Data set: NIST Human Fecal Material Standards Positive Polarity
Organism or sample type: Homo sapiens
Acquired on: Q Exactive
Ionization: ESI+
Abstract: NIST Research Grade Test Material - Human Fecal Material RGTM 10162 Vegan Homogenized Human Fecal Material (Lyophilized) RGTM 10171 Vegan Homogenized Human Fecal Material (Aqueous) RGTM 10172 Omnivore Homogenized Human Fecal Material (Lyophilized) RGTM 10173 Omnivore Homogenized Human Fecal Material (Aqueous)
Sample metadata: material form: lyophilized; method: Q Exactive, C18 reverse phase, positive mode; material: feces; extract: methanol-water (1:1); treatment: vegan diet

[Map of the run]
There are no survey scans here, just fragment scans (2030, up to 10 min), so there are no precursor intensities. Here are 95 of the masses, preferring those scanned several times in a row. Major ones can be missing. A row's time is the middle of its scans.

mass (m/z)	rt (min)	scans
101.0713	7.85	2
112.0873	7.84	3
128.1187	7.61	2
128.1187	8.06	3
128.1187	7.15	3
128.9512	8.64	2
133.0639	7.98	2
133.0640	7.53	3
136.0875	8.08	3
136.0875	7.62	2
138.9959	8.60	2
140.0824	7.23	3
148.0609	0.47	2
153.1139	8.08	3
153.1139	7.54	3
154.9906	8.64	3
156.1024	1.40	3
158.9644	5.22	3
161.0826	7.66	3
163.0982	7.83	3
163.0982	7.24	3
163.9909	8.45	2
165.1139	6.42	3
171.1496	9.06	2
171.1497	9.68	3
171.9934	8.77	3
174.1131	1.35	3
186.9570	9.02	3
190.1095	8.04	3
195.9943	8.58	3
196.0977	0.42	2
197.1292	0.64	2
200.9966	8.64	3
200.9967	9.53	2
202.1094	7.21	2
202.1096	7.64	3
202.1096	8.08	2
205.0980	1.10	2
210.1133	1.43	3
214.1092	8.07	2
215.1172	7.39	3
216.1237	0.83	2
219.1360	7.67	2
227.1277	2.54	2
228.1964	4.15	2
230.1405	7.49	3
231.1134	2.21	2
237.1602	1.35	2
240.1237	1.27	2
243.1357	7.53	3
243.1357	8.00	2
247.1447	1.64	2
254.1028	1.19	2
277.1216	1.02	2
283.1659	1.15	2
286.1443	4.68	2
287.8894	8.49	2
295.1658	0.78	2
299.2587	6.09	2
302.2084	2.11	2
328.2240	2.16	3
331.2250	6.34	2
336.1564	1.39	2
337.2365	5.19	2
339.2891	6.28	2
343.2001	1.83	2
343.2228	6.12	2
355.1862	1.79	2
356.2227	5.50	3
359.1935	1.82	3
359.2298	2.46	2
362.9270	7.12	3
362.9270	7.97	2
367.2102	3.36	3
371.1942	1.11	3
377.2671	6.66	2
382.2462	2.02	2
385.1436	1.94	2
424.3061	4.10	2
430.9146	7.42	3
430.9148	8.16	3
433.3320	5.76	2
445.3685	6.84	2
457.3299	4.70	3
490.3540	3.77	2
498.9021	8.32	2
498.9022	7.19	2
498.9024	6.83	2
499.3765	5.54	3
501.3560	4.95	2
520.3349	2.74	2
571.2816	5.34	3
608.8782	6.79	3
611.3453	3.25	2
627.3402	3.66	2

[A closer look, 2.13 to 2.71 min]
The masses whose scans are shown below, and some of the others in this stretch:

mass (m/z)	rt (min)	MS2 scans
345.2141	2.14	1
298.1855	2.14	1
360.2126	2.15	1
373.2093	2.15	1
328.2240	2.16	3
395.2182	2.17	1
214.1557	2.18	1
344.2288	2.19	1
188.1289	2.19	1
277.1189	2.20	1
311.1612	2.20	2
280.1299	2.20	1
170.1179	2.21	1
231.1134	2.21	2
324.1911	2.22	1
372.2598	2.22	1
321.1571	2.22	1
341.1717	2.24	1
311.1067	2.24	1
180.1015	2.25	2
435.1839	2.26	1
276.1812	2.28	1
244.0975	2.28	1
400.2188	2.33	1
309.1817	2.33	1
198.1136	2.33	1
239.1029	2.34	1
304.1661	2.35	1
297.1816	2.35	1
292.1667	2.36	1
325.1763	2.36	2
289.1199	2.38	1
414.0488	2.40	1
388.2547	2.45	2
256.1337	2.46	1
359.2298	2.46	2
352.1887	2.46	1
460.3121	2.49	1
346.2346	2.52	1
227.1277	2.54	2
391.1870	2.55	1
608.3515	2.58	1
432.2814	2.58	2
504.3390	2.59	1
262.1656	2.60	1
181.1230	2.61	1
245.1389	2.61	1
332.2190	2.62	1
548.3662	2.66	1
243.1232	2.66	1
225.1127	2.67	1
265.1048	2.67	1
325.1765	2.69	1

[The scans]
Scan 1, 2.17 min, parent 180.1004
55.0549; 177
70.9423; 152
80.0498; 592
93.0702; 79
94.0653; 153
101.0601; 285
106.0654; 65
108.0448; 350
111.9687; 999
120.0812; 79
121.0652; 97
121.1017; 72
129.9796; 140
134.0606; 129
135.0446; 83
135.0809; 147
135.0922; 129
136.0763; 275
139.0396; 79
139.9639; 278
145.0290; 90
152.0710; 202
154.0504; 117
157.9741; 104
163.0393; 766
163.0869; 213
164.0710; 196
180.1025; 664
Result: Ion C10H14NO2+, likely [M+H]+ of C10H13NO2; structure open.

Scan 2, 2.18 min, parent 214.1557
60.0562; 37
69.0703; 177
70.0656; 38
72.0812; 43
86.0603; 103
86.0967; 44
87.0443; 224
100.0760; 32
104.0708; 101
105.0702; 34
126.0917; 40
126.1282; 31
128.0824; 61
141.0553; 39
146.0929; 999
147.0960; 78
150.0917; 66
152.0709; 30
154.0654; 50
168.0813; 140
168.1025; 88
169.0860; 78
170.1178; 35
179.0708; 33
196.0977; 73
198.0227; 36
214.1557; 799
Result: Ion C10H20N3O2+, likely [M+H]+ of C10H19N3O2; structure open. Confidence 0.93.
Peak assignments: 69.0703 C5H9+ | 72.0812 C4H10N+ | 86.0603 C4H8NO+ | 86.0967 C5H12N+ | 87.0443 C4H7O2+ | 104.0708 C4H10NO2+ | 128.0824 C5H10N3O+ loss of C5H10O | 146.0929 C5H12N3O2+ loss of C5H8 | 150.0917 C9H12NO+ | 168.1025 C9H14NO2+ loss of CH6N2 | 214.1557 C10H20N3O2+ (precursor)
Chance of each structure for C10H19N3O2 [M+H]+: 21% CC(C)=CCNC(N)=NCCCC(=O)O | 10% N-(3-carboxypropyl)-N-(3-methyl-2-butenyl) guanidine, CC(C)=CCN(CCCC(=O)O)C(=N)N | 6% CC(C)=CCOC(=O)CCCN=C(N)N (in silico) | 63% none of these

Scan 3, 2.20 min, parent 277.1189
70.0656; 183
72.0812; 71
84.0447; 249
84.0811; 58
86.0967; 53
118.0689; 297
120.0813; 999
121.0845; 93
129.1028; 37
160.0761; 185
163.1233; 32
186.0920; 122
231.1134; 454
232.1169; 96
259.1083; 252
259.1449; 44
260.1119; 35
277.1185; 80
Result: [M+H]+ of C14H16N2O4; a weak lead is 3-(5-benzyl-3,6-dioxopiperazin-2-yl)propanoic acid, O=C(O)CCC1NC(=O)C(Cc2ccccc2)NC1=O or something close to it. Confidence 0.65.
Peak assignments: 70.0656 C4H8N+ | 72.0812 C4H10N+ | 84.0447 C4H6NO+ | 84.0811 C5H10N+ | 86.0967 C5H12N+ | 120.0813 C8H10N+ | 160.0761 C10H10NO+ | 186.0920 C12H12NO+ loss of C2H5NO3 | 231.1134 C13H15N2O2+ loss of CH2O2 | 259.1083 C14H15N2O3+ loss of H2O | 277.1185 C14H17N2O4+ (precursor)

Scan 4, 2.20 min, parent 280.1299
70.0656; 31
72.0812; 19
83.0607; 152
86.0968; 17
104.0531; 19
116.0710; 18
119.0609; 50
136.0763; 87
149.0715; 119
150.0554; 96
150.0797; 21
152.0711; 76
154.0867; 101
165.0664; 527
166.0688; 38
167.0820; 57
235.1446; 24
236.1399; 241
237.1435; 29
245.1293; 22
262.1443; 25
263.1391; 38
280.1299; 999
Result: Precursor loses CO2 to 236.1399. Tentative formulas, best first: C13H18N3O4+ 0.70. If right, neutral C13H17N3O4, [M+H]+. Under C13H18N3O4+: assigned product ions: 236.1399 C12H18N3O2+, 167.0820 C8H11N2O2+, 165.0664 C8H9N2O2+, 154.0867 C8H12NO2+, 152.0711 C8H10NO2+, 150.0554 C8H8NO2+, 149.0715 C8H9N2O+, 136.0763 C8H10NO+, 119.0609 C7H7N2+, 83.0607 C4H7N2+, 70.0656 C4H8N+. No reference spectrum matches.

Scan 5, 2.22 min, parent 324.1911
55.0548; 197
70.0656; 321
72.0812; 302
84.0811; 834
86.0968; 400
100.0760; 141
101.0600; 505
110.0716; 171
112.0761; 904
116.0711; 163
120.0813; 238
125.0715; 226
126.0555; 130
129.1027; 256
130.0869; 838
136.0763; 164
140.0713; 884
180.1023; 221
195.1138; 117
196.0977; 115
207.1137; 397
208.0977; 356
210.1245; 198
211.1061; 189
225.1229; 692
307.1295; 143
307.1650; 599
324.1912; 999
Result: Best ion formula, uncertain: C14H27N3NaO4+. Confidence 0.56.
Peak assignments: 55.0548 C4H7+ | 70.0656 C4H8N+ | 72.0812 C4H10N+ | 84.0811 C5H10N+ | 86.0968 C5H12N+ | 100.0760 C5H10NO+ | 101.0600 C5H9O2+ | 110.0716 C5H8N3+ | 112.0761 C6H10NO+ | 116.0711 C5H10NO2+ | 120.0813 C8H10N+ | 125.0715 C6H9N2O+ | 126.0555 C6H8NO2+ | 129.1027 C6H13N2O+ | 130.0869 C6H12NO2+ | 136.0763 C8H10NO+ | 140.0713 C7H10NO2+ | 180.1023 C10H14NO2+ | 195.1138 C10H15N2O2+ | 196.0977 C10H14NO3+ | 207.1137 C11H15N2O2+ | 208.0977 C11H14NO3+ | 210.1245 C10H16N3O2+ | 211.1061 C8H16N2NaO3+ | 324.1912 C14H27N3NaO4+ (precursor)

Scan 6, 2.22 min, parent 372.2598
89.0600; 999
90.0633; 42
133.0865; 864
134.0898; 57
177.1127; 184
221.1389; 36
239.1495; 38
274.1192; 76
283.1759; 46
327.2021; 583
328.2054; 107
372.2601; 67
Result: Ion C16H38NO8+, likely [M+NH4]+ of C16H34O8; structure open. Confidence 0.87. Class: Organooxygen compounds.
Peak assignments: 89.0600 C4H9O2+ | 133.0865 C6H13O3+ | 177.1127 C8H17O4+ | 283.1759 C12H27O7+ loss of C4H11NO | 327.2021 C14H31O8+ loss of C2H7N | 372.2601 C16H38NO8+ (precursor)

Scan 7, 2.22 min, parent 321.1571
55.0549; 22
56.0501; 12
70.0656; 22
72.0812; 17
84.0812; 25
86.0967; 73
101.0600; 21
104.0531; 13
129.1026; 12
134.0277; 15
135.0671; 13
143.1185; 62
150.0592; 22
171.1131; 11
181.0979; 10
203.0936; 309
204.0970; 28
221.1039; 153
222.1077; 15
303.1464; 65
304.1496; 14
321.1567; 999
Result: Precursor loses H2O to 303.1464. Tentative formulas, best first: C15H21N4O4+ 0.61. If right, neutral C15H20N4O4, [M+H]+. Under C15H21N4O4+: fragment formulas: 303.1464 C15H19N4O3+, 221.1039 C10H13N4O2+, 203.0936 C10H11N4O+, 143.1185 C7H15N2O+, 135.0671 C6H7N4+, 101.0600 C5H9O2+, 86.0967 C5H12N+, 84.0812 C5H10N+, 72.0812 C4H10N+, 70.0656 C4H8N+, 55.0549 C4H7+. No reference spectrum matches.

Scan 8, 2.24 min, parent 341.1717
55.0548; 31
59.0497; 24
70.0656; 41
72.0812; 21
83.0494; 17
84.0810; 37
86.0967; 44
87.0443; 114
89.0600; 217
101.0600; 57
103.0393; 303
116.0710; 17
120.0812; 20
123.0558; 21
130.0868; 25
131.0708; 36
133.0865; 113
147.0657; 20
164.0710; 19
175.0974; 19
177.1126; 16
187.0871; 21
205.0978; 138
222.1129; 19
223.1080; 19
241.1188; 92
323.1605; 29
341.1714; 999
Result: Ion C16H25N2O6+, likely [M+H]+ of C16H24N2O6; structure open. Confidence 0.75.
Peak assignments: 55.0548 C4H7+ | 59.0497 C3H7O+ | 70.0656 C4H8N+ | 72.0812 C4H10N+ | 83.0494 C5H7O+ | 84.0810 C5H10N+ | 86.0967 C5H12N+ | 87.0443 C4H7O2+ | 89.0600 C4H9O2+ | 101.0600 C5H9O2+ | 103.0393 C4H7O3+ | 116.0710 C5H10NO2+ | 120.0812 C8H10N+ | 123.0558 C6H7N2O+ | 130.0868 C6H12NO2+ | 131.0708 C6H11O3+ | 133.0865 C6H13O3+ | 147.0657 C6H11O4+ | 164.0710 C9H10NO2+ | 175.0974 C8H15O4+ | 177.1126 C8H17O4+ | 187.0871 C11H11N2O+ | 205.0978 C11H13N2O2+ | 222.1129 C12H16NO3+ | 223.1080 C11H15N2O3+ | 241.1188 C11H17N2O4+ | 323.1605 C16H23N2O5+ loss of H2O | 341.1714 C16H25N2O6+ (precursor)

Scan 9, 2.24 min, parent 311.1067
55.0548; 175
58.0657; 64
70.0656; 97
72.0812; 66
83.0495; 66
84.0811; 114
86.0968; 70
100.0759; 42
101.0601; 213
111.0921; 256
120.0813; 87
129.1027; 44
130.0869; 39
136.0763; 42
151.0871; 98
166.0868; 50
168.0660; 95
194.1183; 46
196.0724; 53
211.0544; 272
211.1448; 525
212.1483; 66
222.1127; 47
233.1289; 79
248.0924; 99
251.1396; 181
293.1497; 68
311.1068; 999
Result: Tentative formulas, best first: C14H19N2O4S+ 0.60. If right, neutral C14H18N2O4S, [M+H]+. Under C14H19N2O4S+: peaks explained: 251.1396 C13H19N2O3+, 248.0924 C13H14NO4+, 233.1289 C13H17N2O2+, 222.1127 C12H16NO3+, 211.1448 C11H19N2O2+, 211.0544 C9H11N2O2S+, 194.1183 C11H16NO2+, 168.0660 C8H10NO3+, 166.0868 C9H12NO2+, 151.0871 C8H11N2O+, 136.0763 C8H10NO+, 130.0869 C6H12NO2+, 129.1027 C6H13N2O+, 120.0813 C8H10N+, 111.0921 C6H11N2+, 101.0601 C5H9O2+, 100.0759 C5H10NO+, 86.0968 C5H12N+, 84.0811 C5H10N+, 83.0495 C5H7O+, 72.0812 C4H10N+, 70.0656 C4H8N+, 58.0657 C3H8N+, 55.0548 C4H7+. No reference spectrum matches.

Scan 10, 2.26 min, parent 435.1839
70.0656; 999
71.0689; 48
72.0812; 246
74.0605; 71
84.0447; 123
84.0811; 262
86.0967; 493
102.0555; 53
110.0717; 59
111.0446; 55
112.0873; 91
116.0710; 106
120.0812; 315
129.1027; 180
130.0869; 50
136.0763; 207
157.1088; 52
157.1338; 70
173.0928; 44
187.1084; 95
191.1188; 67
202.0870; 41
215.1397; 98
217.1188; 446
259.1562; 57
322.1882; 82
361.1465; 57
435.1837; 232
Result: Fragments with one fitting formula: 157.1338 C8H17N2O+, 157.1088 C6H13N4O+, 136.0763 C8H10NO+, 130.0869 C6H12NO2+, 129.1027 C6H13N2O+, 120.0812 C8H10N+, 116.0710 C5H10NO2+, 112.0873 C5H10N3+, 111.0446 C6H7O2+, 110.0717 C5H8N3+, 102.0555 C4H8NO2+, 86.0967 C5H12N+, 84.0811 C5H10N+, 84.0447 C4H6NO+, 74.0605 C3H8NO+, 72.0812 C4H10N+, 70.0656 C4H8N+. Possible markers: 136.0763 (tyrosine immonium), 120.0812 (phenylalanine immonium), 86.0967 (leucine or isoleucine immonium). No confident formula. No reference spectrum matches.

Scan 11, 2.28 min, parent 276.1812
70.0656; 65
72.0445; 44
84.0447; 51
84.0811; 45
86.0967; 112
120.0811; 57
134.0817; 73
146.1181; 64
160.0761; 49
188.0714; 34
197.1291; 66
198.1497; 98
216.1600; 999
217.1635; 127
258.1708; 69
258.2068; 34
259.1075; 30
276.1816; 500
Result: Ion C13H26NO5+, likely [M+H]+ of C13H25NO5; structure open. Confidence 0.89.
Peak assignments: 70.0656 C4H8N+ | 72.0445 C3H6NO+ | 84.0447 C4H6NO+ | 84.0811 C5H10N+ | 86.0967 C5H12N+ | 120.0811 C8H10N+ | 134.0817 C5H12NO3+ | 146.1181 C7H16NO2+ | 160.0761 C10H10NO+ | 198.1497 C11H20NO2+ loss of C2H6O3 | 216.1600 C11H22NO3+ loss of C2H4O2 | 258.1708 C13H24NO4+ loss of H2O | 276.1816 C13H26NO5+ (precursor)

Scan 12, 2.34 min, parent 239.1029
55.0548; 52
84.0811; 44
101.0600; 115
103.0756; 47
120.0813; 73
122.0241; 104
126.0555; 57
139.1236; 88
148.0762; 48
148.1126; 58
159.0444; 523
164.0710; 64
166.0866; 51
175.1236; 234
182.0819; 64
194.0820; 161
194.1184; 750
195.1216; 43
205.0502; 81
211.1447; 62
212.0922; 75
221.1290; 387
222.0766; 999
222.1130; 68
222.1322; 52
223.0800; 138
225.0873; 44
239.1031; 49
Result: Composition C11H15N2O4+; not identified further. Confidence 0.98.
Peak assignments: 55.0548 C4H7+ | 84.0811 C5H10N+ | 101.0600 C5H9O2+ | 103.0756 C5H11O2+ | 120.0813 C8H10N+ | 122.0241 C6H4NO2+ | 126.0555 C6H8NO2+ | 139.1236 C8H15N2+ loss of C3O4 | 148.0762 C9H10NO+ loss of C2H5NO3 | 148.1126 C10H14N+ loss of CHNO4 | 159.0444 C10H7O2+ | 164.0710 C9H10NO2+ loss of C2H5NO2 | 166.0866 C9H12NO2+ loss of C2H3NO2 | 182.0819 C9H12NO3+ loss of C2H3NO | 194.0820 C10H12NO3+ loss of CH3NO | 212.0922 C10H14NO4+ loss of HCN | 222.0766 C11H12NO4+ loss of NH3 | 239.1031 C11H15N2O4+ (precursor)

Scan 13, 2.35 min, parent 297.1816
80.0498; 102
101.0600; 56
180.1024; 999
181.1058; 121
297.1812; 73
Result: Composition C15H25N2O4+; not identified further. This ion alone may not settle the call. Confidence 0.94.
Peak assignments: 80.0498 C5H6N+ | 101.0600 C5H9O2+ | 180.1024 C10H14NO2+ | 297.1812 C15H25N2O4+ (precursor)

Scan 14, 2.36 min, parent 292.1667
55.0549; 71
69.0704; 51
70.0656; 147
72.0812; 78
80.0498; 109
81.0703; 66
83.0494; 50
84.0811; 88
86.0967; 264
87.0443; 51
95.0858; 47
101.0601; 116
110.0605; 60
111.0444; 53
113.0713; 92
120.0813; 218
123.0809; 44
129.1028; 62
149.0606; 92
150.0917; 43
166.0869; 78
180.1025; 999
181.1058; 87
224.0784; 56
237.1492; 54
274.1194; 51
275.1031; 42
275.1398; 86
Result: Best ion formula, uncertain: C15H22N3O3+. Confidence 0.68.
Peak assignments: 55.0549 C4H7+ | 69.0704 C5H9+ | 70.0656 C4H8N+ | 72.0812 C4H10N+ | 80.0498 C5H6N+ | 81.0703 C6H9+ | 83.0494 C5H7O+ | 84.0811 C5H10N+ | 86.0967 C5H12N+ | 87.0443 C4H7O2+ | 95.0858 C7H11+ | 101.0601 C5H9O2+ | 110.0605 C6H8NO+ | 111.0444 C6H7O2+ | 113.0713 C5H9N2O+ | 120.0813 C8H10N+ | 123.0809 C8H11O+ | 129.1028 C6H13N2O+ | 149.0606 C9H9O2+ | 150.0917 C9H12NO+ | 166.0869 C9H12NO2+ | 180.1025 C10H14NO2+ | 237.1492 C14H21O3+ loss of CHN3 | 275.1398 C15H19N2O3+ loss of NH3

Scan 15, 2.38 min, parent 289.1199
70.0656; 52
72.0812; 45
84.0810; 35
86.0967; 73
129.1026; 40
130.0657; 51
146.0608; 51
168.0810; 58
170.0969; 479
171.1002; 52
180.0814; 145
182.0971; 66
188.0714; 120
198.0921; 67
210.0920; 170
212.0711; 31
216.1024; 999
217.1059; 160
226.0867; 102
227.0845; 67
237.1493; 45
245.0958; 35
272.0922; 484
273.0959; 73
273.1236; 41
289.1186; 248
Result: [M+H]+ of C15H16N2O4; best candidate, uncertain: O=C(O)CCC1NC(C(=O)O)Cc2c1[nH]c1ccccc21. Confidence 0.57.
Peak assignments: 70.0656 C4H8N+ | 72.0812 C4H10N+ | 86.0967 C5H12N+ | 130.0657 C9H8N+ | 146.0608 C9H8NO+ | 168.0810 C12H10N+ | 170.0969 C12H12N+ | 180.0814 C13H10N+ | 182.0971 C13H12N+ | 188.0714 C11H10NO2+ | 198.0921 C13H12NO+ loss of C2H5NO3 | 210.0920 C14H12NO+ loss of CH5NO3 | 216.1024 C13H14NO2+ loss of C2H3NO2 | 226.0867 C14H12NO2+ loss of CH5NO2 | 272.0922 C15H14NO4+ loss of NH3 | 289.1186 C15H17N2O4+ (precursor)
Chance of each structure for C15H16N2O4 [M+H]+: 57% O=C(O)CCC1NC(C(=O)O)Cc2c1[nH]c1ccccc21 | 4% O=C(O)CCC1(C(=O)O)NCCc2c1[nH]c1ccccc21 | 39% none of these

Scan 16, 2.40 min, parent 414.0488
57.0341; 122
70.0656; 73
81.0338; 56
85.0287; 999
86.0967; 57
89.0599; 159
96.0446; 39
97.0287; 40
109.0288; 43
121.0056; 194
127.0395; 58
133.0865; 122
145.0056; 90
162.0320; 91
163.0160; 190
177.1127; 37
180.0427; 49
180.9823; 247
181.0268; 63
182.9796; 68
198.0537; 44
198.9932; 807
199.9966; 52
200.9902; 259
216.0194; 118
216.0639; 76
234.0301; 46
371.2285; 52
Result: Composition C12H23Cl3NO8+; not identified further. Confidence 1.00. Class: Organooxygen compounds.
Peak assignments: 57.0341 C3H5O+ | 81.0338 C5H5O+ | 85.0287 C4H5O2+ | 89.0599 C4H9O2+ | 97.0287 C5H5O2+ | 109.0288 C6H5O2+ | 121.0056 C4H6ClO2+ | 127.0395 C6H7O3+ | 133.0865 C6H13O3+ | 145.0056 C6H6ClO2+ | 162.0320 C6H9ClNO2+ | 163.0160 C6H8ClO3+ | 180.0427 C6H11ClNO3+ | 180.9823 C6H7Cl2O2+ | 181.0268 C6H10ClO4+ | 198.0537 C6H13ClNO4+ | 198.9932 C6H9Cl2O3+ | 216.0194 C6H12Cl2NO3+ | 216.0639 C6H15ClNO5+ | 234.0301 C6H14Cl2NO4+

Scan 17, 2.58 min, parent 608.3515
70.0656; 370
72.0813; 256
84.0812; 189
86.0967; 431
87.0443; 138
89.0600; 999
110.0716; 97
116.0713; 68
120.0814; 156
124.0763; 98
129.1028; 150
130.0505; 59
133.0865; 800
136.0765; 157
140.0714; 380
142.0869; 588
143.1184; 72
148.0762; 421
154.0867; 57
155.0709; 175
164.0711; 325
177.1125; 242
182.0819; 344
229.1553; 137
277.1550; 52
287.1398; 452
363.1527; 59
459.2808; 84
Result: Fragments with one fitting formula: 155.0709 C8H11O3+, 154.0867 C8H12NO2+, 143.1184 C7H15N2O+, 142.0869 C7H12NO2+, 140.0714 C7H10NO2+, 136.0765 C8H10NO+, 133.0865 C6H13O3+, 130.0505 C5H8NO3+, 129.1028 C6H13N2O+, 124.0763 C7H10NO+, 120.0814 C8H10N+, 116.0713 C5H10NO2+, 110.0716 C5H8N3+, 89.0600 C4H9O2+, 87.0443 C4H7O2+, 86.0967 C5H12N+, 84.0812 C5H10N+, 72.0813 C4H10N+, 70.0656 C4H8N+. Possible markers: 136.0765 (tyrosine immonium), 133.0865 (polyethylene glycol unit), 120.0814 (phenylalanine immonium). Tentative formulas, best first: C26H50N5O11+ 0.12. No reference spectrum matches.

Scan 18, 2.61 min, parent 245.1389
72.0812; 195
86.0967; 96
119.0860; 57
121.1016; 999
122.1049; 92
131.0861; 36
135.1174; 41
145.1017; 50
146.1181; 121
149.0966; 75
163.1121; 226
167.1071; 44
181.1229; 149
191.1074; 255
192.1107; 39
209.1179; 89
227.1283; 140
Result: Ion C12H21O5+, likely [M+H]+ of C12H20O5; structure open. Confidence 0.99.
Peak assignments: 119.0860 C9H11+ | 121.1016 C9H13+ | 135.1174 C10H15+ | 145.1017 C11H13+ | 149.0966 C10H13O+ | 163.1121 C11H15O+ | 167.1071 C10H15O2+ loss of C2H6O3 | 181.1229 C11H17O2+ loss of CH2O2 + H2O | 191.1074 C12H15O2+ loss of 3 H2O | 209.1179 C12H17O3+ loss of 2 H2O | 227.1283 C12H19O4+ loss of H2O

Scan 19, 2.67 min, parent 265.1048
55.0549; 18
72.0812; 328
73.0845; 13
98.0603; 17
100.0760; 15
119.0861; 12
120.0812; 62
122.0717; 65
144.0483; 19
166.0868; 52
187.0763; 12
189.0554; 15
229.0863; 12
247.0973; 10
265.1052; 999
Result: Ion C10H13N6O3+; neutral C10H12N6O3, RDBE 8; structure open.
Peak assignments: 55.0549 C4H7+ | 72.0812 C4H10N+ | 98.0603 C5H8NO+ | 100.0760 C5H10NO+ | 122.0717 C6H8N3+ | 265.1052 C10H13N6O3+ (precursor)

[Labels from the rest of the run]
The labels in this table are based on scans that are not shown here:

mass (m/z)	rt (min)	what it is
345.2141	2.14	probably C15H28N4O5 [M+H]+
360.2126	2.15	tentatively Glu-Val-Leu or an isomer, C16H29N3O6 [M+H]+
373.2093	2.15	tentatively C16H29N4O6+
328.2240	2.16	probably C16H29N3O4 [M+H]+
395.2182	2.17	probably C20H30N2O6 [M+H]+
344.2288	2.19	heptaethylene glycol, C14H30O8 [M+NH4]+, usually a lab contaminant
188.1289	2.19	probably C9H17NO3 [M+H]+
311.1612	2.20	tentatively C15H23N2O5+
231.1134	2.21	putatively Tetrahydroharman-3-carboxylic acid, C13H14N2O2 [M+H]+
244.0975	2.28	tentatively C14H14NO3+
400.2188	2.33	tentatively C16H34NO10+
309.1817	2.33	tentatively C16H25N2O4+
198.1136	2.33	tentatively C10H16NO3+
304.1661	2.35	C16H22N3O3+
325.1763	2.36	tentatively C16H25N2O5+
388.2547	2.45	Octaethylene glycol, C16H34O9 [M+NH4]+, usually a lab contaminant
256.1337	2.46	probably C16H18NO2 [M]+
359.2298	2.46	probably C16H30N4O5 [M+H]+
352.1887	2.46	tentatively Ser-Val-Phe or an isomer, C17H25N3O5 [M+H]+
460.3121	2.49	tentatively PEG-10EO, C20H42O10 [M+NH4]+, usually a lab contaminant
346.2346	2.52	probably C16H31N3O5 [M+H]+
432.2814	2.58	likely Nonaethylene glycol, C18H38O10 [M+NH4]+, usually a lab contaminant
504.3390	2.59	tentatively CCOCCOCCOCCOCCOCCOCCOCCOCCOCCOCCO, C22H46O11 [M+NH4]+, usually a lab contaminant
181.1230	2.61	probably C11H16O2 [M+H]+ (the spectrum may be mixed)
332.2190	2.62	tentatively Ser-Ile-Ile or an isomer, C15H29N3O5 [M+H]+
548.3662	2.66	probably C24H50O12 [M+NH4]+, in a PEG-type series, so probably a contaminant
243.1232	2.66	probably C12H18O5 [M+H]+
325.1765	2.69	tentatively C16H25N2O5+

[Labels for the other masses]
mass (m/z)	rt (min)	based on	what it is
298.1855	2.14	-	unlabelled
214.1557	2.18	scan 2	probably C10H19N3O2 [M+H]+
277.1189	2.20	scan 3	tentatively 3-(5-benzyl-3,6-dioxopiperazin-2-yl)propanoic acid or an isomer, C14H16N2O4 [M+H]+
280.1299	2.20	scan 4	unlabelled
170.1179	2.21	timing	probably [M+H-H2O]+ of the molecule that gives 188.1289 (C9H17NO3)
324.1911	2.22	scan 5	tentatively C14H27N3NaO4+
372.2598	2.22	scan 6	probably C16H34O8 [M+NH4]+
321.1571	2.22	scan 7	unlabelled
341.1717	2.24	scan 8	probably C16H24N2O6 [M+H]+
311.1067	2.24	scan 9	unlabelled
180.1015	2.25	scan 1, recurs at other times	probably C10H13NO2 [M+H]+ (perhaps background, or a peak's tail)
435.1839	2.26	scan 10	unlabelled
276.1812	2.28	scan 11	probably C13H25NO5 [M+H]+
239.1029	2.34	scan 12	C11H15N2O4+
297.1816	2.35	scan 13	probably C15H25N2O4+
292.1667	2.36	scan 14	tentatively C15H22N3O3+
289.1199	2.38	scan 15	tentatively O=C(O)CCC1NC(C(=O)O)Cc2c1[nH]c1ccccc21, C15H16N2O4 [M+H]+
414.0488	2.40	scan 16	C12H23Cl3NO8+
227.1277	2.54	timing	probably [M+H-H2O]+ of the molecule that gives 245.1389 (C12H20O5)
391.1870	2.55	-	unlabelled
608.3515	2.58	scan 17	unlabelled
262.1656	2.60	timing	probably [M+NH4]+ of the molecule that gives 245.1389 (C12H20O5)
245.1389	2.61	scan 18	probably C12H20O5 [M+H]+
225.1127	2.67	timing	probably [M+H-H2O]+ of the molecule that gives 243.1232 (C12H18O5)
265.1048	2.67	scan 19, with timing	C10H13N6O3+, though it may just be [M+Na]+ of the molecule that gives 243.1232 (C12H18O5)

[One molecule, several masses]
- At 2.19 min, 2 masses probably come from one molecule, C9H17NO3: 188.1289 [M+H]+ and 170.1179 [M+H-H2O]+.
- At 2.61 min, 3 masses probably come from one molecule, C12H20O5: 245.1389 [M+H]+, 262.1656 [M+NH4]+ and 227.1277 [M+H-H2O]+.
- At 2.66 min, 2 masses probably come from one molecule, C12H18O5: 243.1232 [M+H]+ and 225.1127 [M+H-H2O]+.